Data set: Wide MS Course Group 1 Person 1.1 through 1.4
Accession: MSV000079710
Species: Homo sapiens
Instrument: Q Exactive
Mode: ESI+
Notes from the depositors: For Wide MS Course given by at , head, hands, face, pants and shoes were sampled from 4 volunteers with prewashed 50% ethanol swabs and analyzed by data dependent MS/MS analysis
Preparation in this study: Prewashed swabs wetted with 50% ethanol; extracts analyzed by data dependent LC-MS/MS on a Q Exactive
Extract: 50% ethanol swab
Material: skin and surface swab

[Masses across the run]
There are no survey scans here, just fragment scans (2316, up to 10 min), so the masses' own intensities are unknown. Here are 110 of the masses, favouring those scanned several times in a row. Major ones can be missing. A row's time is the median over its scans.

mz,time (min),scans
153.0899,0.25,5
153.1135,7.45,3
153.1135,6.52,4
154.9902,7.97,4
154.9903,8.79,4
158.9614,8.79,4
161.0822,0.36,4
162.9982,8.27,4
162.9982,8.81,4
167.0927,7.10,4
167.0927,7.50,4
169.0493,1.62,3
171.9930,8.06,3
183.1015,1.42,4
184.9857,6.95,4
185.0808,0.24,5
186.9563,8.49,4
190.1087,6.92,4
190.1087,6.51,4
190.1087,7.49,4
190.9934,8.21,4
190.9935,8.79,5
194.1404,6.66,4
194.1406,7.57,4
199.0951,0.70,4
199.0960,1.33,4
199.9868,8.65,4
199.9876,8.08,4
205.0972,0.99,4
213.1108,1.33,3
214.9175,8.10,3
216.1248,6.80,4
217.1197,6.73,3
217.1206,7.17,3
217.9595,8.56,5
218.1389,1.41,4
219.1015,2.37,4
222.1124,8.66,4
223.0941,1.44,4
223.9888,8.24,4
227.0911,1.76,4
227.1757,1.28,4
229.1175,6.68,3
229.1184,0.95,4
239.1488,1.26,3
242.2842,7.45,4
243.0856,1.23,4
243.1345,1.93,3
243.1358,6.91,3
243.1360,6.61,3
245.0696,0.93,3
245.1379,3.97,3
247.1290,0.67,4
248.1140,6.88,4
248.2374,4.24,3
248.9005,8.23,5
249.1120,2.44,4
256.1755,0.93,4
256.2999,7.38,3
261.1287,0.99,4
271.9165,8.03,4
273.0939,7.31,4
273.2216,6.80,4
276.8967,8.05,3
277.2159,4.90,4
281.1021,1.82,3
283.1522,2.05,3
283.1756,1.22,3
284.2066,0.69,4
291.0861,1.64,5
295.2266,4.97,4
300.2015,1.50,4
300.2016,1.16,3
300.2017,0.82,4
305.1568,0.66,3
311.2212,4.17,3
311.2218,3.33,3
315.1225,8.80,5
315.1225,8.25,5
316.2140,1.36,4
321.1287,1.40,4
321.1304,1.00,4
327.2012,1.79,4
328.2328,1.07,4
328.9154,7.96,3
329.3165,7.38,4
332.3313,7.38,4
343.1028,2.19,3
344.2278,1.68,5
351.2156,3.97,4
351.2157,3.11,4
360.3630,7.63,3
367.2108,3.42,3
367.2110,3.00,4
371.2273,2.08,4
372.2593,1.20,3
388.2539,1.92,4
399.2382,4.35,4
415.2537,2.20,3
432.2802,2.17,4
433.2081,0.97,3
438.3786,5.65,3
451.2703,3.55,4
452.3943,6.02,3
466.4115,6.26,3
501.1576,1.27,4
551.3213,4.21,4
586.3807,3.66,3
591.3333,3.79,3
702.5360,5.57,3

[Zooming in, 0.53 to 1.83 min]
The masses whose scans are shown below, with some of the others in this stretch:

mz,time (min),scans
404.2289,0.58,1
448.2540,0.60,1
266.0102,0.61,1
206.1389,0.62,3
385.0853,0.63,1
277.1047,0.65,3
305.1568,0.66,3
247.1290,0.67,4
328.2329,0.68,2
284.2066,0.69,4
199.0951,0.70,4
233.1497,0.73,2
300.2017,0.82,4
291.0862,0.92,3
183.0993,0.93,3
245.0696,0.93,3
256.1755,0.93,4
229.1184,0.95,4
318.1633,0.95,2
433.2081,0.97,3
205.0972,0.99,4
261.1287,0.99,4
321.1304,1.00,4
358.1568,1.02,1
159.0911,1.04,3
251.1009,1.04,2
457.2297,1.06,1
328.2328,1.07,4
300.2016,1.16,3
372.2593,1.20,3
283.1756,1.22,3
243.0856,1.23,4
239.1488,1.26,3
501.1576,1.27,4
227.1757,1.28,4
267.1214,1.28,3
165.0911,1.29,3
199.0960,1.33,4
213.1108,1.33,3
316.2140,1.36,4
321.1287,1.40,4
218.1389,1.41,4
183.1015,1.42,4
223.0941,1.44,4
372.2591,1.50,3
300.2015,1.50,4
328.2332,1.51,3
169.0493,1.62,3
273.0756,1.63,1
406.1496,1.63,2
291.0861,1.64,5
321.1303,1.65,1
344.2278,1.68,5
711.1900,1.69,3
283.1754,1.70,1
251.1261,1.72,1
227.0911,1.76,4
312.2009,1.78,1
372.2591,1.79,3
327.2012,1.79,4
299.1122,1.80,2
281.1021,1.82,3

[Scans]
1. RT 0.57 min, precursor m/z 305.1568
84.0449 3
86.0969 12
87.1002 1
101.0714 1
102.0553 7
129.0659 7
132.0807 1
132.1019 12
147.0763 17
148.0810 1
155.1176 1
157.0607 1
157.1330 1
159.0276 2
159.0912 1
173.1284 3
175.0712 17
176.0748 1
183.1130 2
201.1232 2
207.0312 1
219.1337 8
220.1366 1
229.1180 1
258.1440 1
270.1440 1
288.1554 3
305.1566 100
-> Candidate ion formulas, none certain: C10H21N6O5+ 0.19. By mass alone: 157.0607 C6H9N2O3+, 147.0763 C5H11N2O3+, 132.1019 C6H14NO2+, 129.0659 C5H9N2O2+, 102.0553 C4H8NO2+, 101.0714 C4H9N2O+, 86.0969 C5H12N+, 84.0449 C4H6NO+. Commonly read as 86.0969 (leucine or isoleucine immonium), 84.0449 (glutamate or glutamine fragment), though other structures fit.

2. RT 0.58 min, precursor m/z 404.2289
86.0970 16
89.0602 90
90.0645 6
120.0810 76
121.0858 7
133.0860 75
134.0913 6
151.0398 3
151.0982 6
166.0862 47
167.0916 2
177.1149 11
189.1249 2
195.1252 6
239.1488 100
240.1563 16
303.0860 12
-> Candidate ion formulas, none certain: C19H34NO8+ 0.26. By mass alone: 120.0810 C8H10N+, 89.0602 C4H9O2+, 86.0970 C5H12N+. Commonly read as 120.0810 (phenylalanine immonium), 89.0602 (polyethylene glycol unit), 86.0970 (leucine or isoleucine immonium), though other structures fit.

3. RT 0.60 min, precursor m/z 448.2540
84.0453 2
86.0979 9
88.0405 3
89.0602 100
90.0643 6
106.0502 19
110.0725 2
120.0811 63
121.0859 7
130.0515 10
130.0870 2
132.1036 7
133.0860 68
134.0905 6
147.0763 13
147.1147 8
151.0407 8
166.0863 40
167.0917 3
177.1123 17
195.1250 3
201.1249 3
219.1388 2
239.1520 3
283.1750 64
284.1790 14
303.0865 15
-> By mass alone: 147.0763 C5H11N2O3+, 120.0811 C8H10N+, 106.0502 C3H8NO3+, 89.0602 C4H9O2+. Commonly read as 120.0811 (phenylalanine immonium), 89.0602 (polyethylene glycol unit), though other structures fit.

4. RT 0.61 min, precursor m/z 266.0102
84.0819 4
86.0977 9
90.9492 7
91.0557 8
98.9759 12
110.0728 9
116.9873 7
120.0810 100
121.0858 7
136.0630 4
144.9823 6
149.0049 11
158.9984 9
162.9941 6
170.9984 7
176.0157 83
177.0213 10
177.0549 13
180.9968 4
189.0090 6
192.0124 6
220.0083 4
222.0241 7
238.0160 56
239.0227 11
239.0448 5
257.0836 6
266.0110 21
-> Reads as iron adduct ion (FeC10H12NO4+). This scan alone may not settle the call. Confidence 0.69.

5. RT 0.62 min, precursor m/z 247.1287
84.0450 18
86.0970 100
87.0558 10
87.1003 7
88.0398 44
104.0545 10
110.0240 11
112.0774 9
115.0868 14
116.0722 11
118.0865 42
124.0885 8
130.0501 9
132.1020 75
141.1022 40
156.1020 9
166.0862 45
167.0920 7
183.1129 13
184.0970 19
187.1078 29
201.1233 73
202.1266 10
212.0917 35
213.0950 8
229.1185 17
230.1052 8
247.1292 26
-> Likely formula C10H18N2O5 ([M+H]+, ion C10H19N2O5+). Confidence 0.98. Class: Carboxylic acids and derivatives.
Annotated peaks:
  247.1292 = C10H19N2O5+ (precursor)
  229.1185 = C10H17N2O4+ (H2O lost)
  212.0917 = C10H14NO4+ (H2O + NH3 lost)
  201.1233 = C9H17N2O3+ (CH2O2 lost)
  187.1078 = C8H15N2O3+ (C2H4O2 lost)
  184.0970 = C9H14NO3+ (CH5NO2 lost)
  183.1129 = C9H15N2O2+ (CH2O2 + H2O lost)
  166.0862 = C9H12NO2+
  156.1020 = C8H14NO2+ (C2H5NO3 lost)
  141.1022 = C7H13N2O+
  132.1020 = C6H14NO2+
  130.0501 = C5H8NO3+
  118.0865 = C5H12NO2+
  115.0868 = C5H11N2O+
  110.0240 = C5H4NO2+
  88.0398 = C3H6NO2+
  87.0558 = C3H7N2O+
  86.0970 = C5H12N+
  84.0450 = C4H6NO+

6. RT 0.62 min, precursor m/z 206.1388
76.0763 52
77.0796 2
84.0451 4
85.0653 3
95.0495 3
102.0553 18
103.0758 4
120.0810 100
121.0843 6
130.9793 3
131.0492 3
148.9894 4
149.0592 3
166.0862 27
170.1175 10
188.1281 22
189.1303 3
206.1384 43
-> Likely Dexpanthenol, CC(C)(CO)C(O)C(=O)NCCCO (C9H19NO4, [M+H]+). Confidence 0.74.
Annotated peaks:
  206.1384 = C9H20NO4+ (precursor)
  188.1281 = C9H18NO3+ (H2O lost)
  170.1175 = C9H16NO2+ (2 H2O lost)
  120.0810 = C8H10N+
  102.0553 = C4H8NO2+ (*C(=O)NCCCO)
  76.0763 = C3H10NO+
Possible structures for C9H19NO4 [M+H]+ (probability):
  0.74 Dexpanthenol, CC(C)(CO)C(O)C(=O)NCCCO
  0.26 none of these

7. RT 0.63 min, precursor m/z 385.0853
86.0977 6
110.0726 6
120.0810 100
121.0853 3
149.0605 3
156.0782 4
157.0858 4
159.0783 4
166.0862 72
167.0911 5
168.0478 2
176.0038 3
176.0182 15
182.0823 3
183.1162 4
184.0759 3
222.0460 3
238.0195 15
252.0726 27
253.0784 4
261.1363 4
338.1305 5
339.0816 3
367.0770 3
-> Candidate ion formulas, none certain: C13H18N2NaO10+ 0.20. By mass alone: 120.0810 C8H10N+. Commonly read as 120.0810 (phenylalanine immonium), though other structures fit.

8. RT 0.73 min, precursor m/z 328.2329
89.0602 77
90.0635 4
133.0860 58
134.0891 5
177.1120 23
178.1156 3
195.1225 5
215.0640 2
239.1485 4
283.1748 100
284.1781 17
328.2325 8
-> Tentatively CCOCCOCCOCCOCCOCCOCCO (C14H30O7, [M+NH4]+). Confidence 0.62. Class: Organooxygen compounds.
Annotated peaks:
  328.2325 = C14H34NO7+ (precursor)
  283.1748 = C12H27O7+ (C2H7N lost)
  239.1485 = C10H23O6+ (C4H11NO lost)
  195.1225 = C8H19O5+
  177.1120 = C8H17O4+
  89.0602 = C4H9O2+
Possible structures for C14H30O7 [M+NH4]+ (probability):
  0.62 CCOCCOCCOCCOCCOCCOCCO
  0.38 none of these

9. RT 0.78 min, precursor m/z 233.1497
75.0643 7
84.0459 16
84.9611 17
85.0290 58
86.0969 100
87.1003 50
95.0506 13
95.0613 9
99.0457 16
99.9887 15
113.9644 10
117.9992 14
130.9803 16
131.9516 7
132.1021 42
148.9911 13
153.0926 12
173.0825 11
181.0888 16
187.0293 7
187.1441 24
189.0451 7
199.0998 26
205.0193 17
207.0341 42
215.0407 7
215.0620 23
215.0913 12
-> Ion formula C10H21N2O4+; adduct and structure open.

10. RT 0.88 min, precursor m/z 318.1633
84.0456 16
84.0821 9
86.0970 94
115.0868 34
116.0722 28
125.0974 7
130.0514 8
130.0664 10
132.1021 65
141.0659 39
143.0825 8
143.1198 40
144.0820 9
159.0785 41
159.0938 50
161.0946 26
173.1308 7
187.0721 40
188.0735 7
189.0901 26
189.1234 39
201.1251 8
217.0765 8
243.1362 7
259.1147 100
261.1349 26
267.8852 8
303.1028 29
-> By mass alone: 132.1021 C6H14NO2+, 115.0868 C5H11N2O+, 86.0970 C5H12N+. Commonly read as 86.0970 (leucine or isoleucine immonium), though other structures fit.

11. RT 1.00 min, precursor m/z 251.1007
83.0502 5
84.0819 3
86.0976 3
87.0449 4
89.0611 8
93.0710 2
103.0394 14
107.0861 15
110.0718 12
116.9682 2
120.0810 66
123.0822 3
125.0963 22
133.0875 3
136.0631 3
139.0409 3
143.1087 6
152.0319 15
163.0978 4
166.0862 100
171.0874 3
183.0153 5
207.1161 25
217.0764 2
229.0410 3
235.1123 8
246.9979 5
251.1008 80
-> Tentatively Pyroglutamylvaline, CC(C)C(NC(=O)C1CCC(=O)N1)C(=O)O or a related isomer (C10H16N2O4, [M+Na]+). Confidence 0.57. Class: Carboxylic acids and derivatives. Another ion of the same compound would help confirm this.
Annotated peaks:
  251.1008 = C10H16N2NaO4+ (precursor)
  166.0862 = C9H12NO2+ (CH4NNaO2 lost)
  152.0319 = C5H7NNaO3+ (C5H9NO lost)
  125.0963 = C8H13O+
  120.0810 = C8H10N+
  107.0861 = C8H11+
  103.0394 = C4H7O3+

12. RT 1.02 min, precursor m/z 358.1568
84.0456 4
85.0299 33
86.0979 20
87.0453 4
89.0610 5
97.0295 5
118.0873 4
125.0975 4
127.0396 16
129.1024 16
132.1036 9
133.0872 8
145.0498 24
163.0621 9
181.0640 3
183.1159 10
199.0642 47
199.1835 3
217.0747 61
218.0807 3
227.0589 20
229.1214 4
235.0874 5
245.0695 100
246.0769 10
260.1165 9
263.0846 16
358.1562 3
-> By mass alone: 129.1024 C6H13N2O+, 127.0396 C6H7O3+.

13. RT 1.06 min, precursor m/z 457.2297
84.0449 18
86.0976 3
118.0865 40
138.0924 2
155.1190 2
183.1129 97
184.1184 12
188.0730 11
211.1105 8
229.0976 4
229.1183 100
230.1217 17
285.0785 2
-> Appears at about the same time as scan 11, and the two masses fit one molecule, C10H16N2O4, as [M+Na]+ there and [2M+H]+ here. That would make the ion C20H33N4O8+.
Annotated peaks:
  229.1183 = C10H17N2O4+
  183.1129 = C9H15N2O2+
  118.0865 = C5H12NO2+
  84.0449 = C4H6NO+

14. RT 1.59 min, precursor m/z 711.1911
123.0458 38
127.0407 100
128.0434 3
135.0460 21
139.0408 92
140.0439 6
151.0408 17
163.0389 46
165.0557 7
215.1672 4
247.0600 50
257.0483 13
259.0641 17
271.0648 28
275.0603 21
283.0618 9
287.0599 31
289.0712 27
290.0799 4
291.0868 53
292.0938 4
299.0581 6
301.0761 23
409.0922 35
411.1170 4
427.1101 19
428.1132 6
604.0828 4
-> Likely formula C35H34O16 ([M+H]+, ion C35H35O16+). Confidence 0.96. Class: Flavonoids.
Annotated peaks:
  427.1101 = C15H23O14+
  409.0922 = C22H17O8+
  301.0761 = C9H17O11+
  291.0868 = C15H15O6+
  289.0712 = C15H13O6+
  287.0599 = C8H15O11+
  275.0603 = C7H15O11+
  271.0648 = C8H15O10+
  247.0600 = C13H11O5+
  163.0389 = C9H7O3+
Possible structures for C35H34O16 [M+H]+ (probability):
  0.16 Oc1cc(O)c2c(c1)OC(c1ccc(O)c(O)c1)C(OC1OCC(O)C(O)C1O)C2c1c(O)cc(O)c2c1OC(c1ccc(O)c(O)c1)C(O)C2 (in silico)
  0.06 Oc1cc(O)c2c(c1)OC(c1ccc(O)c(O)c1)C(O)C2c1c(OC2OCC(O)C(O)C2O)cc(O)c2c1OC(c1ccc(O)c(O)c1)C(O)C2
  0.78 none of these

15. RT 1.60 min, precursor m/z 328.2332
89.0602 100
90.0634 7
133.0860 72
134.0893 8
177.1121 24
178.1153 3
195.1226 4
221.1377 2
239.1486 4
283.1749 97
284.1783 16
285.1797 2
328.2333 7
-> Tentatively CCOCCOCCOCCOCCOCCOCCO (C14H30O7, [M+NH4]+). Confidence 0.62. Class: Organooxygen compounds.
Annotated peaks:
  328.2333 = C14H34NO7+ (precursor)
  283.1749 = C12H27O7+ (C2H7N lost)
  239.1486 = C10H23O6+ (C4H11NO lost)
  195.1226 = C8H19O5+
  177.1121 = C8H17O4+
  89.0602 = C4H9O2+
Possible structures for C14H30O7 [M+NH4]+ (probability):
  0.62 CCOCCOCCOCCOCCOCCOCCO
  0.38 none of these

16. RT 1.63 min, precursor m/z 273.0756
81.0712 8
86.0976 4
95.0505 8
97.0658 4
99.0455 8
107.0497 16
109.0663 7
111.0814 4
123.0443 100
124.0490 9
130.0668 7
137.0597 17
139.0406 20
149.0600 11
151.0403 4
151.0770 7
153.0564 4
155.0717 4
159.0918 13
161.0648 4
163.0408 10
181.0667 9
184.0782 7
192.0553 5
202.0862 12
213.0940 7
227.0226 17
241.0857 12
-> Ion formula C15H13O5+; adduct and structure open. This scan alone may not settle the call. Confidence 0.98.
Annotated peaks:
  149.0600 = C9H9O2+
  137.0597 = C8H9O2+
  123.0443 = C7H7O2+
  107.0497 = C7H7O+
Possible structures (probability):
  0.07 3-Hydroxyphloretin, O=C(CCc1ccc(O)c(O)c1)c1c(O)cc(O)cc1O as [M+H-H2O]+
  0.04 Oc1ccc2c(c1)OCC1c3c(O)cc(O)cc3OC21 as [M+H]+ (in silico)
  0.03 3,4,9-Trihydroxypterocarpan, Oc1ccc2c(c1)OC1c3ccc(O)c(O)c3OCC21 as [M+H]+
  0.86 none of these

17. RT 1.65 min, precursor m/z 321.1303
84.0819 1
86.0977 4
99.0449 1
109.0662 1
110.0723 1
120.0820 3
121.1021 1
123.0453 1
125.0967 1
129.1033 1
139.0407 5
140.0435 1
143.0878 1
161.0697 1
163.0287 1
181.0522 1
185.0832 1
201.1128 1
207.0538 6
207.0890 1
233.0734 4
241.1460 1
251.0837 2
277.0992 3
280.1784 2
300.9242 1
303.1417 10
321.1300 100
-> By mass alone: 125.0967 C8H13O+, 99.0449 C5H7O2+.

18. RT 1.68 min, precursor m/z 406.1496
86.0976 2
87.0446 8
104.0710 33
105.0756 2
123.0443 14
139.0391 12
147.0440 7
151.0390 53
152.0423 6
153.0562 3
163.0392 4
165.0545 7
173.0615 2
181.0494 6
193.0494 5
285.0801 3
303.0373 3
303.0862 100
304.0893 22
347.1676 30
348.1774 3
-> Likely formula C20H23NO8 ([M+H]+, ion C20H24NO8+). Confidence 0.75.
Annotated peaks:
  303.0862 = C16H15O6+
  193.0494 = C10H9O4+
  181.0494 = C9H9O4+
  165.0545 = C9H9O3+
  163.0392 = C9H7O3+
  151.0390 = C8H7O3+
  147.0440 = C9H7O2+
  139.0391 = C7H7O3+
  123.0443 = C7H7O2+
  104.0710 = C4H10NO2+
  87.0446 = C4H7O2+
Possible structures for C20H23NO8 [M+H]+ (probability):
  0.14 O=C(O)CCCNCc1c(O)cc(O)c2c1OC(c1ccc(O)c(O)c1)C(O)C2 (in silico)
  0.86 none of these

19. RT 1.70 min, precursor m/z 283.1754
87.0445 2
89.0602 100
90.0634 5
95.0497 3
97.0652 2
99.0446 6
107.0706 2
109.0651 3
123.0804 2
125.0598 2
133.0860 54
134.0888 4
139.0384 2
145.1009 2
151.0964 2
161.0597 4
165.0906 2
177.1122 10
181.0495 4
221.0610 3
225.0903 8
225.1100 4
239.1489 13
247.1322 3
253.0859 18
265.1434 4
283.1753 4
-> Tentative: Hexaethylene glycol (C12H26O7, [M+H]+), OCCOCCOCCOCCOCCOCCO, or a close isomer. Class: Organic oxygen compounds / Organooxygen compounds.
Annotated peaks:
  283.1753 = C12H27O7+ (precursor)
  239.1489 = C10H23O6+ (C2H4O lost)
  177.1122 = C8H17O4+
  151.0964 = C6H15O4+
  89.0602 = C4H9O2+
  87.0445 = C4H7O2+

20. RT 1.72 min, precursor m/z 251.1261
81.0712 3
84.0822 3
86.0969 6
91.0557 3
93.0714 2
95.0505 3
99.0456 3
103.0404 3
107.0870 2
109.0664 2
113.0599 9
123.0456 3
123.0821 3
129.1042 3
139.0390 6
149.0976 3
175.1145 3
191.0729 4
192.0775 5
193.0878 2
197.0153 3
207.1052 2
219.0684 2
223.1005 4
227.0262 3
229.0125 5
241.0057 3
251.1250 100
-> By mass alone: 139.0390 C7H7O3+, 113.0599 C6H9O2+, 86.0969 C5H12N+. Commonly read as 86.0969 (leucine or isoleucine immonium), though other structures fit.

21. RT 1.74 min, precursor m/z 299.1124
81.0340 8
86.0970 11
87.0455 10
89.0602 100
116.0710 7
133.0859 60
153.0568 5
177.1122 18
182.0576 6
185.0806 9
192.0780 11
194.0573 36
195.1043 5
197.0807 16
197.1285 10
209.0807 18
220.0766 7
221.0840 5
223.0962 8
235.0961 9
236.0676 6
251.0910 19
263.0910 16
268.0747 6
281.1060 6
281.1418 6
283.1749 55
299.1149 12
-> Neutral losses: 2 H2O to 263.0910. By mass alone: 116.0710 C5H10NO2+, 89.0602 C4H9O2+, 86.0970 C5H12N+, 81.0340 C5H5O+. Commonly read as 89.0602 (polyethylene glycol unit), though other structures fit.

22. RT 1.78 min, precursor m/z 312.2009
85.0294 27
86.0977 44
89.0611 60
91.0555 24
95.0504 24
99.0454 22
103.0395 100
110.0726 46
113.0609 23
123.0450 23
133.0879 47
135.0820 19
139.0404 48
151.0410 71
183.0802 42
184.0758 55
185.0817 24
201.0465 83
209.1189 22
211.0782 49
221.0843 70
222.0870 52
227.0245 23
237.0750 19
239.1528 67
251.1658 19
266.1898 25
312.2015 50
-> By mass alone: 103.0395 C4H7O3+.

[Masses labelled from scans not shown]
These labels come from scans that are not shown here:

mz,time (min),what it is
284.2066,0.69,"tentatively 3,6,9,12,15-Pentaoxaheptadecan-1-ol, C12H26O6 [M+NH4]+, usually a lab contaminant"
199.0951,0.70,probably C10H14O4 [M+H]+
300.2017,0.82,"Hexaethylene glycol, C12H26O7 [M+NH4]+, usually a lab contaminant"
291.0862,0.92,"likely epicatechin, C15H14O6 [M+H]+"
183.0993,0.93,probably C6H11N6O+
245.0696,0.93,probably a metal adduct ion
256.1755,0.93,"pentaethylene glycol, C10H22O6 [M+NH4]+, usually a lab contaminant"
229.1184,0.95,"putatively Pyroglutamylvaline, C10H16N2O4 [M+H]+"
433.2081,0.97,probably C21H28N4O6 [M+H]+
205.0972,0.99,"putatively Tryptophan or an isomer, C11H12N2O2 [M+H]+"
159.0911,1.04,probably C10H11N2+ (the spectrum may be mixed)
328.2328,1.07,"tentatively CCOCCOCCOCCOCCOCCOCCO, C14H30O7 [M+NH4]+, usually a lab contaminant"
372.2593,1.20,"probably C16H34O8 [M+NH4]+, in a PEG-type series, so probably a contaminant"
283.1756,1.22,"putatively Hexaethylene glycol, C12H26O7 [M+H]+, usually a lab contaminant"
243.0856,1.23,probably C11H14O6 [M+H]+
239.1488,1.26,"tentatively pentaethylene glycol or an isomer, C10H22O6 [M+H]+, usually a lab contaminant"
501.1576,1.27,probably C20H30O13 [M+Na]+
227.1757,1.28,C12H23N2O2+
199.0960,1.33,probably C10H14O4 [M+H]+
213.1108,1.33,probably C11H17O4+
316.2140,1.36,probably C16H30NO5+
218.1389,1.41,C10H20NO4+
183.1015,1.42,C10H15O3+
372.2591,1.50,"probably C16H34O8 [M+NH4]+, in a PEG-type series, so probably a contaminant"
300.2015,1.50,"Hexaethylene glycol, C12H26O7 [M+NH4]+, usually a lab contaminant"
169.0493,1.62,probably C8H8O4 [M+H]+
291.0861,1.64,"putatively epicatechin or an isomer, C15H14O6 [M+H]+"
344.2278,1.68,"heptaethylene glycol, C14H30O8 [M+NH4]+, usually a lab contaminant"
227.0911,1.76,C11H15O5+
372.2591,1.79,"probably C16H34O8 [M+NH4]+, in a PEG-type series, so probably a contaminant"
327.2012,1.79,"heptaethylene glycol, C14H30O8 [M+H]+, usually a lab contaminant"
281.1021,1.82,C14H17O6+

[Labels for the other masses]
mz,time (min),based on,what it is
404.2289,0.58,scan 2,no label
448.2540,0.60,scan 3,no label
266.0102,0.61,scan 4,probably an iron adduct ion
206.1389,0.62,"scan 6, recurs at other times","likely Dexpanthenol, C9H19NO4 [M+H]+ (perhaps background, or a peak's tail)"
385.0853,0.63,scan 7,no label
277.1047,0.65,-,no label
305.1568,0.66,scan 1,no label
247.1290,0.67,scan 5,probably C10H18N2O5 [M+H]+
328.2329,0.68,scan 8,"tentatively CCOCCOCCOCCOCCOCCOCCO, C14H30O7 [M+NH4]+, usually a lab contaminant"
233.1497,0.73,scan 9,probably C10H21N2O4+
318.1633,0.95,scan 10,no label
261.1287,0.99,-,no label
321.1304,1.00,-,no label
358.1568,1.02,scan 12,no label
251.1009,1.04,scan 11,"tentatively Pyroglutamylvaline or an isomer, C10H16N2O4 [M+Na]+"
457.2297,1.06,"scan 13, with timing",probably [2M+H]+ of the molecule that gives 251.1009 (tentatively Pyroglutamylvaline or an isomer)
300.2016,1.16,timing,"probably [M+NH4]+ of the molecule that gives 283.1756 (putatively Hexaethylene glycol), usually a lab contaminant"
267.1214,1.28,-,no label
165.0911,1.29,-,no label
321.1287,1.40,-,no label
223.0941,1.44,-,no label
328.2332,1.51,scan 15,"tentatively CCOCCOCCOCCOCCOCCOCCO, C14H30O7 [M+NH4]+, usually a lab contaminant"
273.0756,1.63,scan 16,probably C15H13O5+
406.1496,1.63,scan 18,probably C20H23NO8 [M+H]+
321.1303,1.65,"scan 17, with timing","probably [M+K]+ of the molecule that gives 283.1754 (tentatively Hexaethylene glycol or an isomer), usually a lab contaminant"
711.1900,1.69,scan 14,probably C35H34O16 [M+H]+
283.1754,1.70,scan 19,"tentatively Hexaethylene glycol or an isomer, C12H26O7 [M+H]+, usually a lab contaminant"
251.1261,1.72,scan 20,no label
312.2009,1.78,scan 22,no label
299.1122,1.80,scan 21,no label

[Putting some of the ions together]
- At 1.04 min, 2 masses probably come from one molecule, tentatively Pyroglutamylvaline or an isomer (C10H16N2O4): 251.1009 [M+Na]+ and 457.2297 [2M+H]+.
- At 1.22 min, 2 masses probably come from one molecule, putatively Hexaethylene glycol (C12H26O7), usually a lab contaminant: 283.1756 [M+H]+ and 300.2016 [M+NH4]+.
- At 1.70 min, 2 masses probably come from one molecule, tentatively Hexaethylene glycol or an isomer (C12H26O7), usually a lab contaminant: 283.1754 [M+H]+ and 321.1303 [M+K]+.